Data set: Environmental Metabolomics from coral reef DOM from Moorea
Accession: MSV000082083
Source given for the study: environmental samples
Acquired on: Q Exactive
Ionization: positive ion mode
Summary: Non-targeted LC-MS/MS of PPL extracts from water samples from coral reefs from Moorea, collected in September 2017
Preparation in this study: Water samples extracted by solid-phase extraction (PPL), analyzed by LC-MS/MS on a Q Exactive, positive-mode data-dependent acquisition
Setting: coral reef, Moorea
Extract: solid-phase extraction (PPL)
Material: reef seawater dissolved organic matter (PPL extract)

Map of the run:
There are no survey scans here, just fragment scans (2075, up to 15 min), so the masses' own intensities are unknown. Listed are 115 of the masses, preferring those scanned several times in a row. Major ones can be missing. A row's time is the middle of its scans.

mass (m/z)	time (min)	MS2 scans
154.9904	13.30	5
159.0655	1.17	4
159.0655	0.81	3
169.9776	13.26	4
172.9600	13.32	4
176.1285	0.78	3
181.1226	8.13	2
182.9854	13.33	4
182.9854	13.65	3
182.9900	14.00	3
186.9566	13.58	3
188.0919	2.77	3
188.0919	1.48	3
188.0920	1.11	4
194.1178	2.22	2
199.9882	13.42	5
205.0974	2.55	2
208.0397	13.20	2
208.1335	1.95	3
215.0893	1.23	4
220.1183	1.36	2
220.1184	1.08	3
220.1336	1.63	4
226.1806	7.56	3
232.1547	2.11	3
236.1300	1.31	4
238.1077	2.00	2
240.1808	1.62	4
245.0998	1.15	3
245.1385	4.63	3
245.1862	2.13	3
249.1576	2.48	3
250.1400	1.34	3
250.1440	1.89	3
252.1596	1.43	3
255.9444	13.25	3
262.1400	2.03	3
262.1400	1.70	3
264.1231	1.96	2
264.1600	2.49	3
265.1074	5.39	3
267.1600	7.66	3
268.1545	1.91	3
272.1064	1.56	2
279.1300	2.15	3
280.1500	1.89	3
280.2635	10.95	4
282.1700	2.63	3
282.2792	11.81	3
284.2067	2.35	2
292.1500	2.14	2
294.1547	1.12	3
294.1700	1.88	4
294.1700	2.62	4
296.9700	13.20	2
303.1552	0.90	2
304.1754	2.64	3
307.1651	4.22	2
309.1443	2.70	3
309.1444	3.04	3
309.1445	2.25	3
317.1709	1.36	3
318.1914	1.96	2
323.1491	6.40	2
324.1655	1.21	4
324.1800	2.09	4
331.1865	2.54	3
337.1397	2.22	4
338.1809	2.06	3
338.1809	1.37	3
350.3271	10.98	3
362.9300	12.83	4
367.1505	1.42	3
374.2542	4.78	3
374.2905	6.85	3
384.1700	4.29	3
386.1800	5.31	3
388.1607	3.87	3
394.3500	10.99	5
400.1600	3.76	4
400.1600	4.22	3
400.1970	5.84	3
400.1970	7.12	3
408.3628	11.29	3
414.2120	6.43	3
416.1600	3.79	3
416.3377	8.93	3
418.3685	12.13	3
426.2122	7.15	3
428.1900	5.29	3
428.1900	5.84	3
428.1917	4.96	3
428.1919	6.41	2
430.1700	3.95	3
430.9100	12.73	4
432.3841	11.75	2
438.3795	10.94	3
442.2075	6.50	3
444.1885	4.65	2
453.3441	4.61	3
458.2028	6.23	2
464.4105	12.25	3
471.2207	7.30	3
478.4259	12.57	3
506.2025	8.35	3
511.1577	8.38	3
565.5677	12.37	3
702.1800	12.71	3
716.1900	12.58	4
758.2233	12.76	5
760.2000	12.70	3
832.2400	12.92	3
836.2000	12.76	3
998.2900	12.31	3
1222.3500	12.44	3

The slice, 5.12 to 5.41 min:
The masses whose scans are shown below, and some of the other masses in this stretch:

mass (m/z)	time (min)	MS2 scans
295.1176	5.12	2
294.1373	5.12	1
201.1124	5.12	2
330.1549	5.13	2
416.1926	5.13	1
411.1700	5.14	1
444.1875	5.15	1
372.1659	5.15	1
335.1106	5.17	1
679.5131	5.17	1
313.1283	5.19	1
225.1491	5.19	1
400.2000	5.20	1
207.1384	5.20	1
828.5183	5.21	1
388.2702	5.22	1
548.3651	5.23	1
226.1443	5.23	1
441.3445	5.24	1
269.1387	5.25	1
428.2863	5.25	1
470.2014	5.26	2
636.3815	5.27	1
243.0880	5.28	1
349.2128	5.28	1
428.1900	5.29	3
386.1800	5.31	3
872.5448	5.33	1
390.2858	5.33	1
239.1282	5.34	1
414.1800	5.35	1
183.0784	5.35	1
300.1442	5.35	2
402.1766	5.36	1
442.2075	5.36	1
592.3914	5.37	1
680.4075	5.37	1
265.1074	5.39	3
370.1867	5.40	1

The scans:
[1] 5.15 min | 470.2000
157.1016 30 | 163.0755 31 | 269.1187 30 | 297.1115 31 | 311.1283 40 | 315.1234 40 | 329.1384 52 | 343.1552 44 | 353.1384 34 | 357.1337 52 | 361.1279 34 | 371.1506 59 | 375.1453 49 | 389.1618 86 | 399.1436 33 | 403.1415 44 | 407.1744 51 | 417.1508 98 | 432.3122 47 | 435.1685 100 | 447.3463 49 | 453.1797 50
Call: Composition C20H33NNaO10+; not identified further. Another ion of the same compound would help confirm this.

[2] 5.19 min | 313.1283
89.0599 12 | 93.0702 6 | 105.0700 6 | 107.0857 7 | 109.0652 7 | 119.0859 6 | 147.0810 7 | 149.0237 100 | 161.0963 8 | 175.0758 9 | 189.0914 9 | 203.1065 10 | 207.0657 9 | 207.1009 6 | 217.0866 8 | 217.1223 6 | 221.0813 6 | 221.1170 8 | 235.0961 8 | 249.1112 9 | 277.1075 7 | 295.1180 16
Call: Ion C15H21O7+, likely [M+H]+ of C15H20O7; structure open.
Peaks:
  295.1180: C15H19O6+ (H2O lost)
  277.1075: C15H17O5+ (2 H2O lost)
  235.0961: C13H15O4+ (C2H6O3 lost)
  221.1170: C13H17O3+ (C2H4O4 lost)
  221.0813: C12H13O4+ (C3H8O3 lost)
  217.1223: C14H17O2+ (CH4O5 lost)
  217.0866: C13H13O3+
  207.1009: C12H15O3+ (C3H6O4 lost)
  207.0657: C11H11O4+ (C4H10O3 lost)
  203.1065: C13H15O2+ (C2H6O5 lost)
  189.0914: C12H13O2+ (C3H8O5 lost)
  175.0758: C11H11O2+ (C4H10O5 lost)
  161.0963: C11H13O+ (C4H8O6 lost)
  149.0237: C8H5O3+ (C7H16O4 lost)
  147.0810: C10H11O+ (C5H10O6 lost)
  119.0859: C9H11+ (C6H10O7 lost)
  109.0652: C7H9O+
  107.0857: C8H11+
  105.0700: C8H9+
  93.0702: C7H9+
  89.0599: C4H9O2+

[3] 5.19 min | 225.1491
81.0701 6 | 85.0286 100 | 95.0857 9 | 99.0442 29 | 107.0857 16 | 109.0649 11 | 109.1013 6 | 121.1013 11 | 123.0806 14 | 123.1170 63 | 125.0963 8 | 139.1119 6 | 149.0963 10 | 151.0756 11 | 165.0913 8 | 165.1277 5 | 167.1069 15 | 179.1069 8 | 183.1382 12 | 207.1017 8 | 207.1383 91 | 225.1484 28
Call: Composition C13H21O3+; not identified further.
Peaks:
  225.1484: C13H21O3+ precursor
  207.1383: C13H19O2+ (H2O lost)
  183.1382: C11H19O2+ (C2H2O lost)
  179.1069: C11H15O2+ (C2H6O lost)
  167.1069: C10H15O2+ (C3H6O lost)
  165.1277: C11H17O+ (C2H4O2 lost)
  165.0913: C10H13O2+ (C3H8O lost)
  151.0756: C9H11O2+ (C4H10O lost)
  149.0963: C10H13O+ (C3H8O2 lost)
  139.1119: C9H15O+ (C4H6O2 lost)
  125.0963: C8H13O+ (C5H8O2 lost)
  123.1170: C9H15+ (C4H6O3 lost)
  123.0806: C8H11O+ (C5H10O2 lost)
  121.1013: C9H13+ (C4H8O3 lost)
  109.1013: C8H13+ (C5H8O3 lost)
  109.0649: C7H9O+ (C6H12O2 lost)
  107.0857: C8H11+ (C5H10O3 lost)
  99.0442: C5H7O2+ (C8H14O lost)
  95.0857: C7H11+ (C6H10O3 lost)
  85.0286: C4H5O2+ (C9H16O lost)
  81.0701: C6H9+ (C7H12O3 lost)

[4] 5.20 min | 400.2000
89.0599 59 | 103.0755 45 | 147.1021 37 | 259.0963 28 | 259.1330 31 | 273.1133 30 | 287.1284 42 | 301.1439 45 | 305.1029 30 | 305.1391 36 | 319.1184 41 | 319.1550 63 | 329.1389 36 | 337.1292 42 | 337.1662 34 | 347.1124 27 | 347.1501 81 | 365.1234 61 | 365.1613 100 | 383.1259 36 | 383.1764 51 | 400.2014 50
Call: Fragments with one fitting formula: 147.1021 C7H15O3+, 103.0755 C5H11O2+, 89.0599 C4H9O2+. Commonly read as 89.0599 (polyethylene glycol unit), though other structures fit. No confident formula. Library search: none.

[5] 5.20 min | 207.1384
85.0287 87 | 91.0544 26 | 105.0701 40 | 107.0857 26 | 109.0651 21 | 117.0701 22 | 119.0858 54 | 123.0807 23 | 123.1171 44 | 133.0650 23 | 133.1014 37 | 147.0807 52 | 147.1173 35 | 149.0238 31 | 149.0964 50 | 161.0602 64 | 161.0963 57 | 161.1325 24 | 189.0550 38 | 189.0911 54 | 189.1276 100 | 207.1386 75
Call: Composition C13H19O2+; not identified further.
Ranked candidates for C13H18O2 [M+H]+:
  CC1=C(C(=O)C=CCO)C(C)(C)CC=C1, p=16%
  CC(=O)C=C(O)C1=C(C)C=CCC1(C)C, p=9%
  none of these, p=75%
Peaks:
  207.1386: C13H19O2+ precursor
  189.1276: C13H17O+ (H2O lost)
  161.1325: C12H17+ (CH2O2 lost)
  161.0963: C11H13O+ (C2H6O lost)
  149.0964: C10H13O+ (C3H6O lost)
  147.1173: C11H15+ (C2H4O2 lost)
  147.0807: C10H11O+ (C3H8O lost)
  133.1014: C10H13+ (C3H6O2 lost)
  133.0650: C9H9O+ (C4H10O lost)
  123.1171: C9H15+ (C4H4O2 lost)
  123.0807: C8H11O+ (C5H8O lost)
  119.0858: C9H11+ (C4H8O2 lost)
  117.0701: C9H9+ (C4H10O2 lost)
  109.0651: C7H9O+ (C6H10O lost)
  107.0857: C8H11+ (C5H8O2 lost)
  105.0701: C8H9+ (C5H10O2 lost)
  91.0544: C7H7+ (C6H12O2 lost)
  85.0287: C4H5O2+ (C9H14 lost)

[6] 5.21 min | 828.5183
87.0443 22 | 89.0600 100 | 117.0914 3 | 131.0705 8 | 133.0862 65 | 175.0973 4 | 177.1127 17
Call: [M+NH4]+ of C36H74O19, probably OCCOCCOCCOCCOCCOCCOCCOCCOCCOCCOCCOCCOCCOCCOCCOCCOCCOCCO.
Ranked candidates for C36H74O19 [M+NH4]+:
  OCCOCCOCCOCCOCCOCCOCCOCCOCCOCCOCCOCCOCCOCCOCCOCCOCCOCCO, p=70%
  none of these, p=30%
Peaks:
  177.1127: C8H17O4+
  133.0862: C6H13O3+
  131.0705: C6H11O3+
  89.0600: C4H9O2+
  87.0443: C4H7O2+

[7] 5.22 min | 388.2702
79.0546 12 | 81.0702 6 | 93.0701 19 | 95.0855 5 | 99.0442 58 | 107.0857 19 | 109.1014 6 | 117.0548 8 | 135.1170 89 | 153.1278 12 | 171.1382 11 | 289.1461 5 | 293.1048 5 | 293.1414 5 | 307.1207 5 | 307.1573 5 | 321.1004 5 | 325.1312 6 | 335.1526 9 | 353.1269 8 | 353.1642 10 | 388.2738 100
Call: Fragments with one fitting formula: 171.1382 C10H19O2+, 153.1278 C10H17O+, 135.1170 C10H15+, 117.0548 C5H9O3+, 109.1014 C8H13+, 107.0857 C8H11+, 99.0442 C5H7O2+, 95.0855 C7H11+, 93.0701 C7H9+, 81.0702 C6H9+, 79.0546 C6H7+. Formula candidates: C20H38NO6+, score 0.39. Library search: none.

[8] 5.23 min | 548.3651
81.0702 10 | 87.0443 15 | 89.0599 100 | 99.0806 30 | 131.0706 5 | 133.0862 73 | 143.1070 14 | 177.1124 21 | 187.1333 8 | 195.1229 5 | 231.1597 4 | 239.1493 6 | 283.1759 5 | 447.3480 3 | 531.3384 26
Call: Ion C24H54NO12+, likely [M+NH4]+ of C24H50O12; structure open.
Peaks:
  531.3384: C24H51O12+ (NH3 lost)
  283.1759: C12H27O7+
  239.1493: C10H23O6+
  231.1597: C12H23O4+
  195.1229: C8H19O5+
  187.1333: C10H19O3+
  177.1124: C8H17O4+
  143.1070: C8H15O2+
  133.0862: C6H13O3+
  131.0706: C6H11O3+
  99.0806: C6H11O+
  89.0599: C4H9O2+
  87.0443: C4H7O2+
  81.0702: C6H9+

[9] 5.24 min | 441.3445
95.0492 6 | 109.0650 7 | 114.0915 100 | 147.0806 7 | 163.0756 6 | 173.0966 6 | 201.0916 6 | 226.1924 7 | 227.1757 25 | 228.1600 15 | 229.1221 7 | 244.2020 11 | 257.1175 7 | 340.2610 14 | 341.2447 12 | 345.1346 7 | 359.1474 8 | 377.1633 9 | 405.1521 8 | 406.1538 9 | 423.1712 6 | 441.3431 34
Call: Ion C23H45N4O4+, likely [M+H]+ of C23H44N4O4; structure open.
Peaks:
  441.3431: C23H45N4O4+ precursor
  341.2447: C18H33N2O4+ (C5H12N2 lost)
  244.2020: C12H26N3O2+ (C11H19NO2 lost)
  229.1221: C15H17O2+
  228.1600: C12H22NO3+
  227.1757: C12H23N2O2+
  226.1924: C12H24N3O+
  201.0916: C13H13O2+
  173.0966: C12H13O+
  163.0756: C10H11O2+
  147.0806: C10H11O+
  114.0915: C6H12NO+
  109.0650: C7H9O+
  95.0492: C6H7O+

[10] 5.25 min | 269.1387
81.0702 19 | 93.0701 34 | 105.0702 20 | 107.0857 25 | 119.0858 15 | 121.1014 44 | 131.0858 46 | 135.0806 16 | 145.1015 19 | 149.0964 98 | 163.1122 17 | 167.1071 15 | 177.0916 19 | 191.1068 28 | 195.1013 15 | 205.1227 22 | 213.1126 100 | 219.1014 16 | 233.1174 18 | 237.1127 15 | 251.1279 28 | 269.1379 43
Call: Composition C14H21O5+; not identified further.
Peaks:
  269.1379: C14H21O5+ precursor
  251.1279: C14H19O4+ (H2O lost)
  237.1127: C13H17O4+ (CH4O lost)
  233.1174: C14H17O3+ (2 H2O lost)
  219.1014: C13H15O3+
  213.1126: C11H17O4+ (C3H4O lost)
  205.1227: C13H17O2+ (CH2O2 + H2O lost)
  195.1013: C11H15O3+ (C3H6O2 lost)
  191.1068: C12H15O2+ (C2H6O3 lost)
  177.0916: C11H13O2+ (C3H8O3 lost)
  167.1071: C10H15O2+ (C4H6O3 lost)
  163.1122: C11H15O+ (C3H6O4 lost)
  149.0964: C10H13O+ (C4H8O4 lost)
  145.1015: C11H13+ (C3H8O5 lost)
  135.0806: C9H11O+ (C5H10O4 lost)
  131.0858: C10H11+ (C4H10O5 lost)
  121.1014: C9H13+ (C5H8O5 lost)
  119.0858: C9H11+ (C5H10O5 lost)
  107.0857: C8H11+ (C6H10O5 lost)
  105.0702: C8H9+ (C6H12O5 lost)
  93.0701: C7H9+ (C7H12O5 lost)
  81.0702: C6H9+ (C8H12O5 lost)

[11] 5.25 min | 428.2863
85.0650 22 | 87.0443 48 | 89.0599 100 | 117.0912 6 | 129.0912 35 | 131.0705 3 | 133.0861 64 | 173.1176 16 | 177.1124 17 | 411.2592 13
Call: Tentatively C=CCOCCOCCOCCOCCOCCOCCOCCOCCO (C19H38O9, [M+NH4]+). Likely class: Organooxygen compounds.
Ranked candidates for C19H38O9 [M+NH4]+:
  C=CCOCCOCCOCCOCCOCCOCCOCCOCCO, p=62%
  C=C(C)OCCOCCOCCOCCOCCOCCOCCOCCO, p=5%
  none of these, p=33%
Peaks:
  411.2592: C19H39O9+ (NH3 lost)
  177.1124: C8H17O4+
  173.1176: C9H17O3+
  133.0861: C6H13O3+
  129.0912: C7H13O2+
  117.0912: C6H13O2+
  89.0599: C4H9O2+
  87.0443: C4H7O2+
  85.0650: C5H9O+

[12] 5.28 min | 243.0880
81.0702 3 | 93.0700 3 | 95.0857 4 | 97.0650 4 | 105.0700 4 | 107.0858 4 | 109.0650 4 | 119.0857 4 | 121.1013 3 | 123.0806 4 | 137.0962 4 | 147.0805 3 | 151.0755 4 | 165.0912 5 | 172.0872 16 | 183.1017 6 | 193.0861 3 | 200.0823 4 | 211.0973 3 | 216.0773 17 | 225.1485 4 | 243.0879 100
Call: [M+H]+ of C12H10N4O2; probably lumichrome, Cc1cc2nc3[nH]c(=O)[nH]c(=O)c3nc2cc1C or a near isomer.

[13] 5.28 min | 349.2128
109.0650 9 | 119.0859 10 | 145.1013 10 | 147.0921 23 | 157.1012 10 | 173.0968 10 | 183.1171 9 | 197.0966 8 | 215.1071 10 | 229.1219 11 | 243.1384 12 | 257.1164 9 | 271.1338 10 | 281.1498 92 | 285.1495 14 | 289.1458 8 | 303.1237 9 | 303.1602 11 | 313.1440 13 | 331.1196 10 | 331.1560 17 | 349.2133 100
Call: Tentative composition C19H29N2O4+.
Peaks:
  349.2133: C19H29N2O4+ precursor
  303.1602: C18H23O4+ (CH6N2 lost)
  285.1495: C18H21O3+
  281.1498: C14H21N2O4+ (C5H8 lost)
  271.1338: C17H19O3+
  243.1384: C16H19O2+ (C3H10N2O2 lost)
  229.1219: C15H17O2+ (C4H12N2O2 lost)
  215.1071: C14H15O2+ (C5H14N2O2 lost)
  183.1171: C14H15+ (C5H14N2O4 lost)
  173.0968: C12H13O+ (C7H16N2O3 lost)
  157.1012: C12H13+ (C7H16N2O4 lost)
  147.0921: C9H11N2+
  145.1013: C11H13+
  119.0859: C9H11+
  109.0650: C7H9O+

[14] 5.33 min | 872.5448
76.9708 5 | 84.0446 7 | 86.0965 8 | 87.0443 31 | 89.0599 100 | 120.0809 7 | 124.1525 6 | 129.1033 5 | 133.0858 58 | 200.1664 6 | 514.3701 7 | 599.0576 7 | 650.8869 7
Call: [M+NH4]+ of C38H78O20, probably OCCOCCOCCOCCOCCOCCOCCOCCOCCOCCOCCOCCOCCOCCOCCOCCOCCOCCOCCO.
Ranked candidates for C38H78O20 [M+NH4]+:
  OCCOCCOCCOCCOCCOCCOCCOCCOCCOCCOCCOCCOCCOCCOCCOCCOCCOCCOCCO, p=70%
  none of these, p=30%
Peaks:
  133.0858: C6H13O3+
  89.0599: C4H9O2+
  87.0443: C4H7O2+

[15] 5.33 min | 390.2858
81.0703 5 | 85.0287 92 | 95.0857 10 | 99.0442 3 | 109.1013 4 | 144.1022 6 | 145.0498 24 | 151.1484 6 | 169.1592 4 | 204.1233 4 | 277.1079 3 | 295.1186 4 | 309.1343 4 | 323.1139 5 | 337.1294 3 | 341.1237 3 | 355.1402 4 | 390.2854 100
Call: [M+H]+ of CAR 13:0;O2, C20H39NO6 (rule-based lipid annotation).
Peaks:
  390.2854: C20H40NO6+ precursor
  204.1233: C9H18NO4+ (C11H22O2 lost)
  169.1592: C11H21O+
  151.1484: C11H19+
  145.0498: C6H9O4+
  144.1022: C7H14NO2+
  109.1013: C8H13+
  95.0857: C7H11+
  85.0287: C4H5O2+
  81.0703: C6H9+

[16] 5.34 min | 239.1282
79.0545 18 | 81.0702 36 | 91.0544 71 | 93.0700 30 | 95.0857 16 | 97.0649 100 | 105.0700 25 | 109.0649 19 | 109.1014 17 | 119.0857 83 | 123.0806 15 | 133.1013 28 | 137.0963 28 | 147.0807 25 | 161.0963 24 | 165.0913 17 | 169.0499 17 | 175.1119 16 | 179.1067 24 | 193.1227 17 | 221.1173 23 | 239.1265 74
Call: Composition C13H19O4+; not identified further.
Peaks:
  239.1265: C13H19O4+ precursor
  221.1173: C13H17O3+ (H2O lost)
  193.1227: C12H17O2+ (CH2O2 lost)
  179.1067: C11H15O2+ (C2H4O2 lost)
  175.1119: C12H15O+ (CH2O2 + H2O lost)
  169.0499: C8H9O4+ (C5H10 lost)
  165.0913: C10H13O2+ (C3H6O2 lost)
  161.0963: C11H13O+ (C2H6O3 lost)
  147.0807: C10H11O+ (C3H8O3 lost)
  137.0963: C9H13O+ (C4H6O3 lost)
  133.1013: C10H13+ (C3H6O4 lost)
  123.0806: C8H11O+ (C5H8O3 lost)
  119.0857: C9H11+ (C4H8O4 lost)
  109.1014: C8H13+ (C5H6O4 lost)
  109.0649: C7H9O+ (C6H10O3 lost)
  105.0700: C8H9+ (C5H10O4 lost)
  97.0649: C6H9O+ (C7H10O3 lost)
  95.0857: C7H11+ (C6H8O4 lost)
  93.0700: C7H9+ (C6H10O4 lost)
  91.0544: C7H7+ (C6H12O4 lost)
  81.0702: C6H9+ (C7H10O4 lost)
  79.0545: C6H7+ (C7H12O4 lost)

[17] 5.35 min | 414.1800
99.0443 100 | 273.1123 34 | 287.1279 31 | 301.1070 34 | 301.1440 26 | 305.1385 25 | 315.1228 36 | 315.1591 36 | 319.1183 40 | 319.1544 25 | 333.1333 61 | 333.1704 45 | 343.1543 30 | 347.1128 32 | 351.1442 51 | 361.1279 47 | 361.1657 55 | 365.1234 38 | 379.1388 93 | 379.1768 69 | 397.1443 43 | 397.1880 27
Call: Reads as metal adduct ion. A better scan would help confirm this.

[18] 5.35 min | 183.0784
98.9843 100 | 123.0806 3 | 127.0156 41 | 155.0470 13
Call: Best structure, with high confidence: Triethyl phosphate, CCOP(=O)(OCC)OCC (C6H15O4P, [M+H]+). Likely class: Organic phosphoric acids and derivatives.
Ranked candidates for C6H15O4P [M+H]+:
  Triethyl phosphate, CCOP(=O)(OCC)OCC, p=98%
  none of these, p=2%
Peaks:
  155.0470: C4H12O4P+ (C2H4 lost)
  127.0156: C2H8O4P+ (C4H8 lost)
  98.9843: H4O4P+ (C6H12 lost)

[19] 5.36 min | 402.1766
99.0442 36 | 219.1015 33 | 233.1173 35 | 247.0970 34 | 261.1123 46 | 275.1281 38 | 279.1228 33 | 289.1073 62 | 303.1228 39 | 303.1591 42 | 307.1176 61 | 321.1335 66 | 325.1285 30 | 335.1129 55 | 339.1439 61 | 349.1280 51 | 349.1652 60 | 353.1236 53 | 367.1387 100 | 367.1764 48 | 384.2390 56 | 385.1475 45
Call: Composition C18H28NO9+; not identified further.
Peaks:
  367.1387: C18H23O8+ (H2O + NH3 lost)
  353.1236: C17H21O8+
  349.1280: C18H21O7+ (2 H2O + NH3 lost)
  339.1439: C17H23O7+ (CH5NO2 lost)
  335.1129: C17H19O7+
  325.1285: C16H21O7+ (C2H7NO2 lost)
  321.1335: C17H21O6+
  307.1176: C16H19O6+
  303.1228: C17H19O5+
  289.1073: C16H17O5+
  279.1228: C15H19O5+ (C3H9NO4 lost)
  275.1281: C16H19O4+
  261.1123: C15H17O4+
  233.1173: C14H17O3+ (C4H11NO6 lost)
  219.1015: C13H15O3+ (C5H13NO6 lost)
  99.0442: C5H7O2+

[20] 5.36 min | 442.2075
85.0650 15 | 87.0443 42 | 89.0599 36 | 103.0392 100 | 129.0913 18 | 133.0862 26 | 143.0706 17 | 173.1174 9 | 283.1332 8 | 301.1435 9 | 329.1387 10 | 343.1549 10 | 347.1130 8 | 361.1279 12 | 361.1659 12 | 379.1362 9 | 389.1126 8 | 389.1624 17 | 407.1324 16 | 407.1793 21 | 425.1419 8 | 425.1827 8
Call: Ion C21H32NO9+, likely [M+NH4]+ of C21H28O9; structure open.
Peaks:
  361.1659: C20H25O6+
  361.1279: C19H21O7+
  347.1130: C18H19O7+
  343.1549: C20H23O5+
  329.1387: C19H21O5+
  301.1435: C18H21O4+
  283.1332: C18H19O3+
  173.1174: C9H17O3+
  143.0706: C7H11O3+
  133.0862: C6H13O3+
  129.0913: C7H13O2+
  103.0392: C4H7O3+
  89.0599: C4H9O2+
  87.0443: C4H7O2+
  85.0650: C5H9O+

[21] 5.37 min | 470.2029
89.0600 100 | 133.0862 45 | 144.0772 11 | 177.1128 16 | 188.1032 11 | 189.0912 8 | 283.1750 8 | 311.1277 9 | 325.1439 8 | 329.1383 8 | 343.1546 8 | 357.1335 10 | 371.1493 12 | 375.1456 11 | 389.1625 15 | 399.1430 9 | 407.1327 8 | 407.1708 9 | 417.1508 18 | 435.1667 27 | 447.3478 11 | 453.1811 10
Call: Ion C22H32NO10+, likely [M+NH4]+ of C22H28O10; structure open.
Peaks:
  435.1667: C22H27O9+ (H2O + NH3 lost)
  407.1708: C21H27O8+ (CH5NO2 lost)
  399.1430: C22H23O7+
  371.1493: C21H23O6+
  357.1335: C20H21O6+
  343.1546: C20H23O5+
  329.1383: C19H21O5+
  325.1439: C20H21O4+
  311.1277: C19H19O4+
  283.1750: C12H27O7+ (C10H5NO3 lost)
  189.0912: C12H13O2+
  177.1128: C8H17O4+
  133.0862: C6H13O3+
  89.0600: C4H9O2+

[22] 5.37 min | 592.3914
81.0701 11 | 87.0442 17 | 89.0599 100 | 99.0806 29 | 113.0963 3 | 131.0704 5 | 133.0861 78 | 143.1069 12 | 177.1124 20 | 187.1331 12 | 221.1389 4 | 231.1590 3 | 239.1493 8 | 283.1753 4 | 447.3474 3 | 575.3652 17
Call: Ion C26H58NO13+, likely [M+NH4]+ of C26H54O13; structure open. Likely class: Organooxygen compounds.
Peaks:
  575.3652: C26H55O13+ (NH3 lost)
  283.1753: C12H27O7+
  239.1493: C10H23O6+
  187.1331: C10H19O3+
  177.1124: C8H17O4+
  143.1069: C8H15O2+
  133.0861: C6H13O3+
  131.0704: C6H11O3+
  99.0806: C6H11O+
  89.0599: C4H9O2+
  87.0442: C4H7O2+
  81.0701: C6H9+

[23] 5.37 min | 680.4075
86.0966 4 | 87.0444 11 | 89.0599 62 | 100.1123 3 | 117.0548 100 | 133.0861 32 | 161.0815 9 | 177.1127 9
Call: Tentatively COC(=O)COCCOCCOCCOCCOCCOCCOCCOCCOCCOCCOCCOCCOCCO (C29H58O16, [M+NH4]+). Likely class: Carboxylic acids and derivatives.
Ranked candidates for C29H58O16 [M+NH4]+:
  COC(=O)COCCOCCOCCOCCOCCOCCOCCOCCOCCOCCOCCOCCOCCO, p=69%
  O=C(O)CCOCCOCCOCCOCCOCCOCCOCCOCCOCCOCCOCCOCCOCCO, p=3%
  none of these, p=28%
Peaks:
  177.1127: C8H17O4+
  161.0815: C7H13O4+
  133.0861: C6H13O3+
  117.0548: C5H9O3+
  89.0599: C4H9O2+
  87.0444: C4H7O2+

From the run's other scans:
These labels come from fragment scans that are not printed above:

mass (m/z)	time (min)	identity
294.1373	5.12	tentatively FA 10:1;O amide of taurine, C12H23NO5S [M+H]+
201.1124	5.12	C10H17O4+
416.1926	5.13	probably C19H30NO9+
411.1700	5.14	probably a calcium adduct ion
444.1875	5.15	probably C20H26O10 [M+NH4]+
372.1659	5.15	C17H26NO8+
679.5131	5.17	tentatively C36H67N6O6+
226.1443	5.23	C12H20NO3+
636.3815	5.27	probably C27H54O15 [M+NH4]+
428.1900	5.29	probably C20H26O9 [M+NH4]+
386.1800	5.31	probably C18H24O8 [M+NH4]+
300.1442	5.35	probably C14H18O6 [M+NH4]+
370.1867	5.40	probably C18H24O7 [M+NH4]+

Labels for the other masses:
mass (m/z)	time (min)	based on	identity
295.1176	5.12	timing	probably [M+H-H2O]+ of the molecule that gives 313.1283 (C15H20O7)
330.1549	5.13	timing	probably [M+NH4]+ of the molecule that gives 313.1283 (C15H20O7)
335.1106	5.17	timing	probably [M+Na]+ of the molecule that gives 313.1283 (C15H20O7)
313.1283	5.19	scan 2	probably C15H20O7 [M+H]+
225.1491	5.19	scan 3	C13H21O3+
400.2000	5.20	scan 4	unlabelled
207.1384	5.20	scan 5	C13H19O2+
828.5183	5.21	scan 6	likely OCCOCCOCCOCCOCCOCCOCCOCCOCCOCCOCCOCCOCCOCCOCCOCCOCCOCCO, C36H74O19 [M+NH4]+, usually a lab contaminant
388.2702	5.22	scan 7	unlabelled
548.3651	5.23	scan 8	probably C24H50O12 [M+NH4]+, in a PEG-type series, so probably a contaminant
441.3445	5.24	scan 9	probably C23H44N4O4 [M+H]+
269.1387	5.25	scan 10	C14H21O5+
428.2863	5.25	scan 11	tentatively C=CCOCCOCCOCCOCCOCCOCCOCCOCCO, C19H38O9 [M+NH4]+, usually a lab contaminant
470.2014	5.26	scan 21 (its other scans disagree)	probably C22H28O10 [M+NH4]+
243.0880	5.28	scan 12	likely lumichrome or an isomer, C12H10N4O2 [M+H]+
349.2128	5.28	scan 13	tentatively C19H29N2O4+
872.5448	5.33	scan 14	likely OCCOCCOCCOCCOCCOCCOCCOCCOCCOCCOCCOCCOCCOCCOCCOCCOCCOCCOCCO, C38H78O20 [M+NH4]+, usually a lab contaminant
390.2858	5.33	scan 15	CAR 13:0;O2, C20H39NO6 [M+H]+
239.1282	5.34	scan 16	C13H19O4+
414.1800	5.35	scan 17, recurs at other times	probably a metal adduct ion (perhaps background, or a peak's tail)
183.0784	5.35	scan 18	Triethyl phosphate, C6H15O4P [M+H]+, usually a lab contaminant
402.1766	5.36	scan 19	C18H28NO9+
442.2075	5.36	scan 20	probably C21H28O9 [M+NH4]+
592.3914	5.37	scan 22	probably C26H54O13 [M+NH4]+, in a PEG-type series, so probably a contaminant
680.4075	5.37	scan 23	tentatively COC(=O)COCCOCCOCCOCCOCCOCCOCCOCCOCCOCCOCCOCCOCCO, C29H58O16 [M+NH4]+, usually a lab contaminant
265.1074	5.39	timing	probably [M+H-H2O]+ of the molecule that gives 300.1442 (C14H18O6)

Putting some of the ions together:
- At 5.19 min, 4 masses probably come from one molecule, C15H20O7: 313.1283 [M+H]+, 335.1106 [M+Na]+, 330.1549 [M+NH4]+ and 295.1176 [M+H-H2O]+.
- At 5.35 min, 2 masses probably come from one molecule, C14H18O6: 300.1442 [M+NH4]+ and 265.1074 [M+H-H2O]+.